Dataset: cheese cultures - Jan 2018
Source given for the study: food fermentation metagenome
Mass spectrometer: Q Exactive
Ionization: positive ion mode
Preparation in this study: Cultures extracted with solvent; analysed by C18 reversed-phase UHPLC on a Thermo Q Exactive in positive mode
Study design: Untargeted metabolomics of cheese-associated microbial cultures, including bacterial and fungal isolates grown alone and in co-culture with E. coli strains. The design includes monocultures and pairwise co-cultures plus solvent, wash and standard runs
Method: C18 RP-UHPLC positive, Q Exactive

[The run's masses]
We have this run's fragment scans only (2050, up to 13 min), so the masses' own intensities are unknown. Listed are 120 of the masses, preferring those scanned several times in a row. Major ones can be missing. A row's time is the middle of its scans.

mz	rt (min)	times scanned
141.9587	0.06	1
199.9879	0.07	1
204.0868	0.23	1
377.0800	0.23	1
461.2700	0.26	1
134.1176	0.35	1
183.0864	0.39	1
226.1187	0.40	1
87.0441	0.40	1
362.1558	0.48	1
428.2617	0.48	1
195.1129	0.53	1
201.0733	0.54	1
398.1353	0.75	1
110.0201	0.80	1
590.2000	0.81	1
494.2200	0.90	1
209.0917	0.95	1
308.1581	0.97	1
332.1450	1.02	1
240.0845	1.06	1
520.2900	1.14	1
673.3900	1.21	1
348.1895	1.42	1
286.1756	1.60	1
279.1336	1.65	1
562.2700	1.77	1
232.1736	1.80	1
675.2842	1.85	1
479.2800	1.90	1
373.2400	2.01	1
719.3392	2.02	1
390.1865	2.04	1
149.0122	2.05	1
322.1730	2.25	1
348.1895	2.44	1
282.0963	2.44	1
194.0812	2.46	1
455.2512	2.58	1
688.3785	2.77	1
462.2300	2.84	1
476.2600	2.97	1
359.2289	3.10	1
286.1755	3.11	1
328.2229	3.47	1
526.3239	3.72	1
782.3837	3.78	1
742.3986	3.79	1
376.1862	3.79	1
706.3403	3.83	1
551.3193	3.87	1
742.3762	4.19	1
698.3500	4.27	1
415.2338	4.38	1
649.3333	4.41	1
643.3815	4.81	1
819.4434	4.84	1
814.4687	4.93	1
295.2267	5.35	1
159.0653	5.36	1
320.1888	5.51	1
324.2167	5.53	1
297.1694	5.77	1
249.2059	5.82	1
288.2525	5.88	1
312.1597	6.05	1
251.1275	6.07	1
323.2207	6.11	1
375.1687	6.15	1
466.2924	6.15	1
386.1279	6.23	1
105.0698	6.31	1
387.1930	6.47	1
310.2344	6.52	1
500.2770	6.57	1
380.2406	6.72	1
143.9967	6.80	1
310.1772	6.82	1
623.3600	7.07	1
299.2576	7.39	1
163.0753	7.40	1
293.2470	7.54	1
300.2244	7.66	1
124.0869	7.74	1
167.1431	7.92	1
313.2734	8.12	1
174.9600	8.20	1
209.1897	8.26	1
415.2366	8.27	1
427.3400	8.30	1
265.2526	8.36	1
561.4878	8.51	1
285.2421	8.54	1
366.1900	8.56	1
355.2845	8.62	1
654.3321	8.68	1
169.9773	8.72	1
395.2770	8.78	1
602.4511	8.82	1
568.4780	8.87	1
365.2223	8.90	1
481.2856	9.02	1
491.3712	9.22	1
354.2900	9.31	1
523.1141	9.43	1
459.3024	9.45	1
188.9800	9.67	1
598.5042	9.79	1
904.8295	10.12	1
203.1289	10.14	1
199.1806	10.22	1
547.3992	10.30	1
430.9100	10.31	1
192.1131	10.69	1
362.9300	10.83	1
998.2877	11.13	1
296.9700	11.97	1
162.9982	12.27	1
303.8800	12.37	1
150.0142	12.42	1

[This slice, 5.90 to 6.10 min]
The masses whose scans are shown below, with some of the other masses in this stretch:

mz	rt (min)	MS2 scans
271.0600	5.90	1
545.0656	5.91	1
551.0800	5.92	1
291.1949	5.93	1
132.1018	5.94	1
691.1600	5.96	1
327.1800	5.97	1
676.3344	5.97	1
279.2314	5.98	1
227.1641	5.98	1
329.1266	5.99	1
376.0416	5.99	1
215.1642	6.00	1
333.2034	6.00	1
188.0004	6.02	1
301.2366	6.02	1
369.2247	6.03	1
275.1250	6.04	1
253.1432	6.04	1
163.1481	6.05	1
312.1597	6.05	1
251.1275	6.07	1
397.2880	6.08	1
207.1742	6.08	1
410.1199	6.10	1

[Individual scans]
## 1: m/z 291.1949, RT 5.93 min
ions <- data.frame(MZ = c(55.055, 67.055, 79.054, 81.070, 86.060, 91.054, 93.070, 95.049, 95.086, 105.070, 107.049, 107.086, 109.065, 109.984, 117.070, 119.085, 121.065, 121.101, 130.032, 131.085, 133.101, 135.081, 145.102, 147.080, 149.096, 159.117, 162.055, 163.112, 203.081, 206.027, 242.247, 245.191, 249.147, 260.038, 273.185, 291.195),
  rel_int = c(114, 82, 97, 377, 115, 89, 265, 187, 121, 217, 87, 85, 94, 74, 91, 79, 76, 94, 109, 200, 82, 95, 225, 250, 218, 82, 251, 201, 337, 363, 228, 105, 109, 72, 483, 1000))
Composition C18H27O3+; not identified further. Confidence 1.00.
Fragment ions: 55.055 C4H7+; 67.055 C5H7+; 79.054 C6H7+; 81.070 C6H9+; 91.054 C7H7+; 93.070 C7H9+ loss of C11H18O3; 95.049 C6H7O+ loss of C12H20O2; 95.086 C7H11+ loss of C11H16O3; 105.070 C8H9+ loss of C10H18O3; 107.049 C7H7O+ loss of C11H20O2; 107.086 C8H11+ loss of C10H16O3; 109.065 C7H9O+ loss of C11H18O2; 117.070 C9H9+ loss of C9H18O3; 119.085 C9H11+ loss of C9H16O3; 121.065 C8H9O+ loss of C10H18O2; 121.101 C9H13+ loss of C9H14O3; 131.085 C10H11+ loss of C8H16O3; 133.101 C10H13+ loss of C8H14O3; 135.081 C9H11O+ loss of C9H16O2; 145.102 C11H13+ loss of C7H14O3; 147.080 C10H11O+ loss of C8H16O2; 149.096 C10H13O+ loss of C8H14O2; 159.117 C12H15+ loss of C6H12O3; 163.112 C11H15O+ loss of C7H12O2; 245.191 C17H25O+ loss of CH2O2; 273.185 C18H25O2+ loss of H2O; 291.195 C18H27O3+ precursor

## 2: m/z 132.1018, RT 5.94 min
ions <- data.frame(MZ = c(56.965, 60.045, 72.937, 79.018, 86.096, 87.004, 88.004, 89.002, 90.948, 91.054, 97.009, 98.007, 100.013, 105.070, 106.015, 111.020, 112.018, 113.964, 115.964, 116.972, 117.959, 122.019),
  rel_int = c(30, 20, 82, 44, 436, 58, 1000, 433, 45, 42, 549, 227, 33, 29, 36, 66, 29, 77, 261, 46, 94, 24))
Composition C6H14NO2+; not identified further. Much of the strong signal is not assigned to this ion.

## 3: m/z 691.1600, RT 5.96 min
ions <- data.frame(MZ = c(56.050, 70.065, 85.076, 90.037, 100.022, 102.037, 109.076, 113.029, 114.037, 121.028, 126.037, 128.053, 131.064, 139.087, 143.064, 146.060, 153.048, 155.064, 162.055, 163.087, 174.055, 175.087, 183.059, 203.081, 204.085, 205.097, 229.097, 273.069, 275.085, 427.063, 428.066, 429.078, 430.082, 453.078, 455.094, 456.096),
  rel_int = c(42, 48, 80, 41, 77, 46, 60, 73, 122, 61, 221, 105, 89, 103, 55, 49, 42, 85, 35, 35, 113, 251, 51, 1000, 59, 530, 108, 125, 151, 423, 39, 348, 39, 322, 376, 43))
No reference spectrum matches. No formula scored well. Low-mass fragments fit 139.087 C7H11N2O+, 109.076 C6H9N2+, 85.076 C4H9N2+.

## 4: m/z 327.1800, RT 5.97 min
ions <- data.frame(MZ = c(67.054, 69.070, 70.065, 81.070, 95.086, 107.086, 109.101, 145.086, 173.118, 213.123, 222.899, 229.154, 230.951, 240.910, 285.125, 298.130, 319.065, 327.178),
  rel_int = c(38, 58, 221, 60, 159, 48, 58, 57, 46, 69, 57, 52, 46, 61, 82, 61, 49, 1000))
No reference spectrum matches. No formula scored well. Low-mass fragments fit 173.118 C9H17O3+, 145.086 C7H13O3+, 109.101 C8H13+, 107.086 C8H11+, 95.086 C7H11+, 81.070 C6H9+, 70.065 C4H8N+, 69.070 C5H9+, 67.054 C5H7+.

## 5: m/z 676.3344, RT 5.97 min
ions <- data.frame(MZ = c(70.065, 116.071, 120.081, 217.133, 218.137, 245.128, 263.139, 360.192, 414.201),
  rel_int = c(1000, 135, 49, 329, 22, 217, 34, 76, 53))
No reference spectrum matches. No formula scored well. Low-mass fragments fit 116.071 C5H10NO2+, 70.065 C4H8N+.

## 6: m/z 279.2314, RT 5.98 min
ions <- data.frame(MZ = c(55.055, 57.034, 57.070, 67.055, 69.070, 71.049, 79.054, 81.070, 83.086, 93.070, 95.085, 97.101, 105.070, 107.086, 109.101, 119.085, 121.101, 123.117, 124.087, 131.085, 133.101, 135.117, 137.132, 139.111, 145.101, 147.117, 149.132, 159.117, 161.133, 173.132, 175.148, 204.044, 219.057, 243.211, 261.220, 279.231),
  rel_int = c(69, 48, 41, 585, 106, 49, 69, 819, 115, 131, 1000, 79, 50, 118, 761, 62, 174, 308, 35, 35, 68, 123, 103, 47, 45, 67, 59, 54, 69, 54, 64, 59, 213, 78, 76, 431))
Composition C18H31O2+; not identified further. Confidence 1.00. Class: Fatty Acyls.
Fragment ions: 55.055 C4H7+; 57.034 C3H5O+; 57.070 C4H9+; 67.055 C5H7+; 69.070 C5H9+; 71.049 C4H7O+; 79.054 C6H7+; 81.070 C6H9+ loss of C12H22O2; 83.086 C6H11+ loss of C12H20O2; 93.070 C7H9+ loss of C11H22O2; 95.085 C7H11+ loss of C11H20O2; 97.101 C7H13+ loss of C11H18O2; 105.070 C8H9+ loss of C10H22O2; 107.086 C8H11+ loss of C10H20O2; 109.101 C8H13+ loss of C10H18O2; 119.085 C9H11+ loss of C9H20O2; 121.101 C9H13+ loss of C9H18O2; 123.117 C9H15+ loss of C9H16O2; 133.101 C10H13+ loss of C8H18O2; 135.117 C10H15+ loss of C8H16O2; 137.132 C10H17+ loss of C8H14O2; 139.111 C9H15O+ loss of C9H16O; 145.101 C11H13+; 147.117 C11H15+ loss of C7H16O2; 149.132 C11H17+ loss of C7H14O2; 161.133 C12H17+ loss of C6H14O2; 175.148 C13H19+ loss of C5H12O2; 243.211 C18H27+ loss of 2 H2O; 261.220 C18H29O+ loss of H2O; 279.231 C18H31O2+ precursor

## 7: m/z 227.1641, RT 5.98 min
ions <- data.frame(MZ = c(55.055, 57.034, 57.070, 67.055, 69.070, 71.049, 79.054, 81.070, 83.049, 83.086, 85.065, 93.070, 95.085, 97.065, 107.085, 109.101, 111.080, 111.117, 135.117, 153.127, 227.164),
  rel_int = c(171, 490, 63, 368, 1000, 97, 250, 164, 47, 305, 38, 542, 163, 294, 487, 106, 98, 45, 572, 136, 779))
Composition C13H23O3+; not identified further. Confidence 1.00.
Fragment ions: 55.055 C4H7+ loss of C9H16O3; 57.034 C3H5O+ loss of C10H18O2; 57.070 C4H9+ loss of C9H14O3; 67.055 C5H7+ loss of C8H16O3; 69.070 C5H9+ loss of C8H14O3; 71.049 C4H7O+ loss of C9H16O2; 79.054 C6H7+ loss of C7H16O3; 81.070 C6H9+ loss of C7H14O3; 83.049 C5H7O+ loss of C8H16O2; 83.086 C6H11+ loss of C7H12O3; 93.070 C7H9+ loss of C6H14O3; 95.085 C7H11+ loss of C6H12O3; 97.065 C6H9O+ loss of C7H14O2; 107.085 C8H11+ loss of C5H12O3; 109.101 C8H13+ loss of C5H10O3; 111.080 C7H11O+ loss of C6H12O2; 111.117 C8H15+ loss of C5H8O3; 135.117 C10H15+ loss of C3H8O3; 153.127 C10H17O+ loss of C3H6O2; 227.164 C13H23O3+ precursor

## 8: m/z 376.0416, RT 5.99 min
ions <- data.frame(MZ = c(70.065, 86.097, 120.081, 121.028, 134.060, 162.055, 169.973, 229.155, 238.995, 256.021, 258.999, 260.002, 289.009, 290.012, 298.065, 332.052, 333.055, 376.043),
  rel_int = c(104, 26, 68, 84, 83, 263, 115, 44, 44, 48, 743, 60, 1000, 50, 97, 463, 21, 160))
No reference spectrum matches. Formula candidates: C16H14N3O4S2+, score 0.77. Top candidate: [M+H]+ of C16H13N3O4S2. If C16H14N3O4S2+: fragment formulas: 332.052 C15H14N3O2S2+, 298.065 C15H12N3O2S+, 289.009 C13H9N2O2S2+, 258.999 C12H7N2OS2+, 256.021 C9H10N3O2S2+, 238.995 C9H7N2O2S2+, 169.973 C6H4NOS2+, 162.055 C9H8NO2+, 134.060 C8H8NO+, 121.028 C7H5O2+, 120.081 C8H10N+, 70.065 C4H8N+. Precursor loses CO2 to 332.052.

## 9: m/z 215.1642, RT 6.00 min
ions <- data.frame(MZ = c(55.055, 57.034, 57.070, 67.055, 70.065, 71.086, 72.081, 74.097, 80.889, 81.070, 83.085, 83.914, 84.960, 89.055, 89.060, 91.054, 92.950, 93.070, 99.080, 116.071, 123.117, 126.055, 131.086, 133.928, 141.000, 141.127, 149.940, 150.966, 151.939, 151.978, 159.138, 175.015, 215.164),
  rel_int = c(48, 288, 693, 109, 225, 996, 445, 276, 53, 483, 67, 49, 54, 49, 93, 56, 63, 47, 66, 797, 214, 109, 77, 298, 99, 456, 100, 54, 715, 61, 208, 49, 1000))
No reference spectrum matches. No formula scored well. Low-mass fragments fit 159.138 C9H19O2+, 141.127 C9H17O+, 123.117 C9H15+, 89.060 C4H9O2+, 83.085 C6H11+, 81.070 C6H9+, 71.086 C5H11+, 67.055 C5H7+, 57.070 C4H9+, 57.034 C3H5O+.

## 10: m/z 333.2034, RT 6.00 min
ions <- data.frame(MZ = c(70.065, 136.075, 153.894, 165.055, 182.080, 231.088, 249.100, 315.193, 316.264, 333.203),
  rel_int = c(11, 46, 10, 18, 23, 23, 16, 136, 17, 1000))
Likely formula C18H30O4 ([M+Na]+, ion C18H30NaO4+). A better scan would help confirm this. Confidence 0.81.
Fragment ions: 165.055 C9H9O3+; 315.193 C18H28NaO3+ loss of H2O; 333.203 C18H30NaO4+ precursor

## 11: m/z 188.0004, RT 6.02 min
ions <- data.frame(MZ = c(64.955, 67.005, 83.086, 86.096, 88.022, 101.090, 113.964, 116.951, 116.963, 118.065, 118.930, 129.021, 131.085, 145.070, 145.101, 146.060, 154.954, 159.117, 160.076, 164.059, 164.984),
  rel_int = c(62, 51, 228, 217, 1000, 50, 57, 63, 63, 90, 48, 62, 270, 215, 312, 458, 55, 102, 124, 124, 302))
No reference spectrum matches. No formula scored well.

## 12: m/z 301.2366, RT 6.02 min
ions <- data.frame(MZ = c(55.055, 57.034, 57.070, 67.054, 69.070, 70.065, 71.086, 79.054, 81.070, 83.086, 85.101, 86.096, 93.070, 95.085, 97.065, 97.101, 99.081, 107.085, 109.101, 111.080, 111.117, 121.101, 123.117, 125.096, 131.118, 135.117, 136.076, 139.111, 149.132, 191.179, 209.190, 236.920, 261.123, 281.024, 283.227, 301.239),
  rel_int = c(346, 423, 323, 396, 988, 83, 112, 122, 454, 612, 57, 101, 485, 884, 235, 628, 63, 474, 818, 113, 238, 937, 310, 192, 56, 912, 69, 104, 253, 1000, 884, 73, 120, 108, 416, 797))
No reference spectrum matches. No formula scored well. Precursor loses H2O to 283.227. Low-mass fragments fit 125.096 C8H13O+, 123.117 C9H15+, 111.117 C8H15+, 111.080 C7H11O+, 109.101 C8H13+, 99.081 C6H11O+, 97.101 C7H13+, 97.065 C6H9O+, 95.085 C7H11+, 93.070 C7H9+, 86.096 C5H12N+, 85.101 C6H13+, 83.086 C6H11+, 81.070 C6H9+, 79.054 C6H7+, 71.086 C5H11+, 70.065 C4H8N+, 69.070 C5H9+, 67.054 C5H7+, 57.070 C4H9+, 57.034 C3H5O+, 55.055 C4H7+.

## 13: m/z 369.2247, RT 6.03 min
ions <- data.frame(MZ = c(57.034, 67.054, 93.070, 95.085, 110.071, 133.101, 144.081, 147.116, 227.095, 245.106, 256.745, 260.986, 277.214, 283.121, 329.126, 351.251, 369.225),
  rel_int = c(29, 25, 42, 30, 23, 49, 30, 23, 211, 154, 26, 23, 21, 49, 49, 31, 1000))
Composition C18H34NaO6+; not identified further. This ion alone may not settle the call.

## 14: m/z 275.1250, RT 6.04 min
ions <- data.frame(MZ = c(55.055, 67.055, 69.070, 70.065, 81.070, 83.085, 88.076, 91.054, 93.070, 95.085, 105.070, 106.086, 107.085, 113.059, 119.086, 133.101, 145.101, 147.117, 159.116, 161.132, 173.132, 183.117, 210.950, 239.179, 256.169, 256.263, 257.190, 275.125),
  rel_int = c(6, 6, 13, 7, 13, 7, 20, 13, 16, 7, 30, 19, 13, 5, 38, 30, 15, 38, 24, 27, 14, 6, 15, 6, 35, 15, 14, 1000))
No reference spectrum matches. No formula scored well. Low-mass fragments fit 173.132 C13H17+, 161.132 C12H17+, 159.116 C12H15+, 147.117 C11H15+, 145.101 C11H13+, 133.101 C10H13+, 119.086 C9H11+, 107.085 C8H11+, 106.086 C4H12NO2+, 105.070 C8H9+, 95.085 C7H11+, 93.070 C7H9+, 91.054 C7H7+, 88.076 C4H10NO+, 83.085 C6H11+, 81.070 C6H9+, 70.065 C4H8N+, 69.070 C5H9+, 67.055 C5H7+, 55.055 C4H7+.

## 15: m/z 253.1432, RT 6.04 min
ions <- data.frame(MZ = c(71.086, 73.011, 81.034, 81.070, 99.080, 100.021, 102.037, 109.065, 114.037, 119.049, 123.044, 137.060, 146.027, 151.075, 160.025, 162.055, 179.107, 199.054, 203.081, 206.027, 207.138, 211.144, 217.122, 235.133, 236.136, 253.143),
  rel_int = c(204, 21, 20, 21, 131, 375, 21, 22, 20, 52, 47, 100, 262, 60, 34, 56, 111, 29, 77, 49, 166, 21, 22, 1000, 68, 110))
Likely formula C14H20O4 ([M+H]+, ion C14H21O4+). Confidence 0.93.
Fragment ions: 71.086 C5H11+ loss of C9H10O4; 99.080 C6H11O+ loss of C8H10O3; 119.049 C8H7O+ loss of C6H14O3; 123.044 C7H7O2+ loss of C7H14O2; 137.060 C8H9O2+ loss of C6H12O2; 151.075 C9H11O2+ loss of C5H10O2; 179.107 C11H15O2+ loss of C3H6O2; 207.138 C13H19O2+ loss of CH2O2; 235.133 C14H19O3+ loss of H2O; 253.143 C14H21O4+ precursor

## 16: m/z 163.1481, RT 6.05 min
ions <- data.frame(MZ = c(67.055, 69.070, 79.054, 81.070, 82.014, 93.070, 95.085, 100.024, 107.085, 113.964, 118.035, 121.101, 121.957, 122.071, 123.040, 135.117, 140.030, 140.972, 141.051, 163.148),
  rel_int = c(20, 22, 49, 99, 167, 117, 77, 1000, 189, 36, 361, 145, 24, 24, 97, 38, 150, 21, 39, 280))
Composition C12H19+; not identified further. A better scan would help confirm this. Much of the strong signal is not assigned to this ion.

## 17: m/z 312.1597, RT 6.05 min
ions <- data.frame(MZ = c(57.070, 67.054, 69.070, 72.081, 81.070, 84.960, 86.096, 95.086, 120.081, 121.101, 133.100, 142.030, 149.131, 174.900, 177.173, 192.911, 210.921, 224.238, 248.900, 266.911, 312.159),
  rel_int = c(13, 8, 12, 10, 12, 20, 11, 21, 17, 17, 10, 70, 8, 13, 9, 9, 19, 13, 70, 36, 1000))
Ion formula probably C14H27NNaO3S+. This ion alone may not settle the call. Confidence 0.70.
Fragment ions: 57.070 C4H9+; 67.054 C5H7+; 69.070 C5H9+; 72.081 C4H10N+; 81.070 C6H9+; 86.096 C5H12N+; 95.086 C7H11+; 120.081 C8H10N+; 121.101 C9H13+; 312.159 C14H27NNaO3S+ precursor

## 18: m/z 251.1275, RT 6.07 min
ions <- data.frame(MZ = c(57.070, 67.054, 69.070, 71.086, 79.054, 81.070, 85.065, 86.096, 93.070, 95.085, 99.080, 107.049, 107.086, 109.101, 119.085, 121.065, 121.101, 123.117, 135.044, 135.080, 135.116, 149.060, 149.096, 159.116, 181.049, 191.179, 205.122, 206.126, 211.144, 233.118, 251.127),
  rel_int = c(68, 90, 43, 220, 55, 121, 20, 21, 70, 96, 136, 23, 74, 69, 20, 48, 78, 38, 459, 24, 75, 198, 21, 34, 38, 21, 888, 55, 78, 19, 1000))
Likely formula C14H18O4 ([M+H]+, ion C14H19O4+). Confidence 0.86.
Fragment ions: 57.070 C4H9+ loss of C10H10O4; 67.054 C5H7+ loss of C9H12O4; 69.070 C5H9+ loss of C9H10O4; 71.086 C5H11+ loss of C9H8O4; 79.054 C6H7+ loss of C8H12O4; 81.070 C6H9+ loss of C8H10O4; 93.070 C7H9+ loss of C7H10O4; 95.085 C7H11+ loss of C7H8O4; 99.080 C6H11O+ loss of C8H8O3; 107.086 C8H11+ loss of C6H8O4; 109.101 C8H13+ loss of C6H6O4; 121.065 C8H9O+ loss of C6H10O3; 121.101 C9H13+ loss of C5H6O4; 123.117 C9H15+ loss of C5H4O4; 135.044 C8H7O2+ loss of C6H12O2; 135.116 C10H15+ loss of C4H4O4; 149.060 C9H9O2+ loss of C5H10O2; 181.049 C9H9O4+ loss of C5H10; 205.122 C13H17O2+ loss of CH2O2; 251.127 C14H19O4+ precursor

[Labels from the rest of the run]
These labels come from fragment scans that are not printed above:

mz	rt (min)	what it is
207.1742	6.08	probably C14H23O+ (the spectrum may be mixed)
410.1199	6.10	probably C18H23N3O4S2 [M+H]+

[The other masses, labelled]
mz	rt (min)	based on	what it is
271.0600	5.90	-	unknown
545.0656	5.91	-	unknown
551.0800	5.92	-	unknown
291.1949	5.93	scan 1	C18H27O3+
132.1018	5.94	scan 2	probably C6H14NO2+ (the spectrum may be mixed)
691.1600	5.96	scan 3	unknown
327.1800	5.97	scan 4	unknown
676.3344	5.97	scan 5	unknown
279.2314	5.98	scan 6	C18H31O2+
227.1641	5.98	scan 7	C13H23O3+
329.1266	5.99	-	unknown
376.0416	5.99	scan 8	unknown
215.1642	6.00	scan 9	unknown
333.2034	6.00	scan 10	probably C18H30O4 [M+Na]+
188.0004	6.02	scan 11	unknown
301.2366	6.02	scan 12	unknown
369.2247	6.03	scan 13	probably C18H34NaO6+
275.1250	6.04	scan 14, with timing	probably [M+Na]+ of the molecule that gives 253.1432 (C14H20O4)
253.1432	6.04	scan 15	probably C14H20O4 [M+H]+
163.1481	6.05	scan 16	probably C12H19+ (the spectrum may be mixed)
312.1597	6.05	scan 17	tentatively C14H27NNaO3S+
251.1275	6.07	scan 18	probably C14H18O4 [M+H]+
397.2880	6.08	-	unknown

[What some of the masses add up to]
- At 6.04 min, 2 masses probably come from one molecule, C14H20O4: 253.1432 [M+H]+ and 275.1250 [M+Na]+.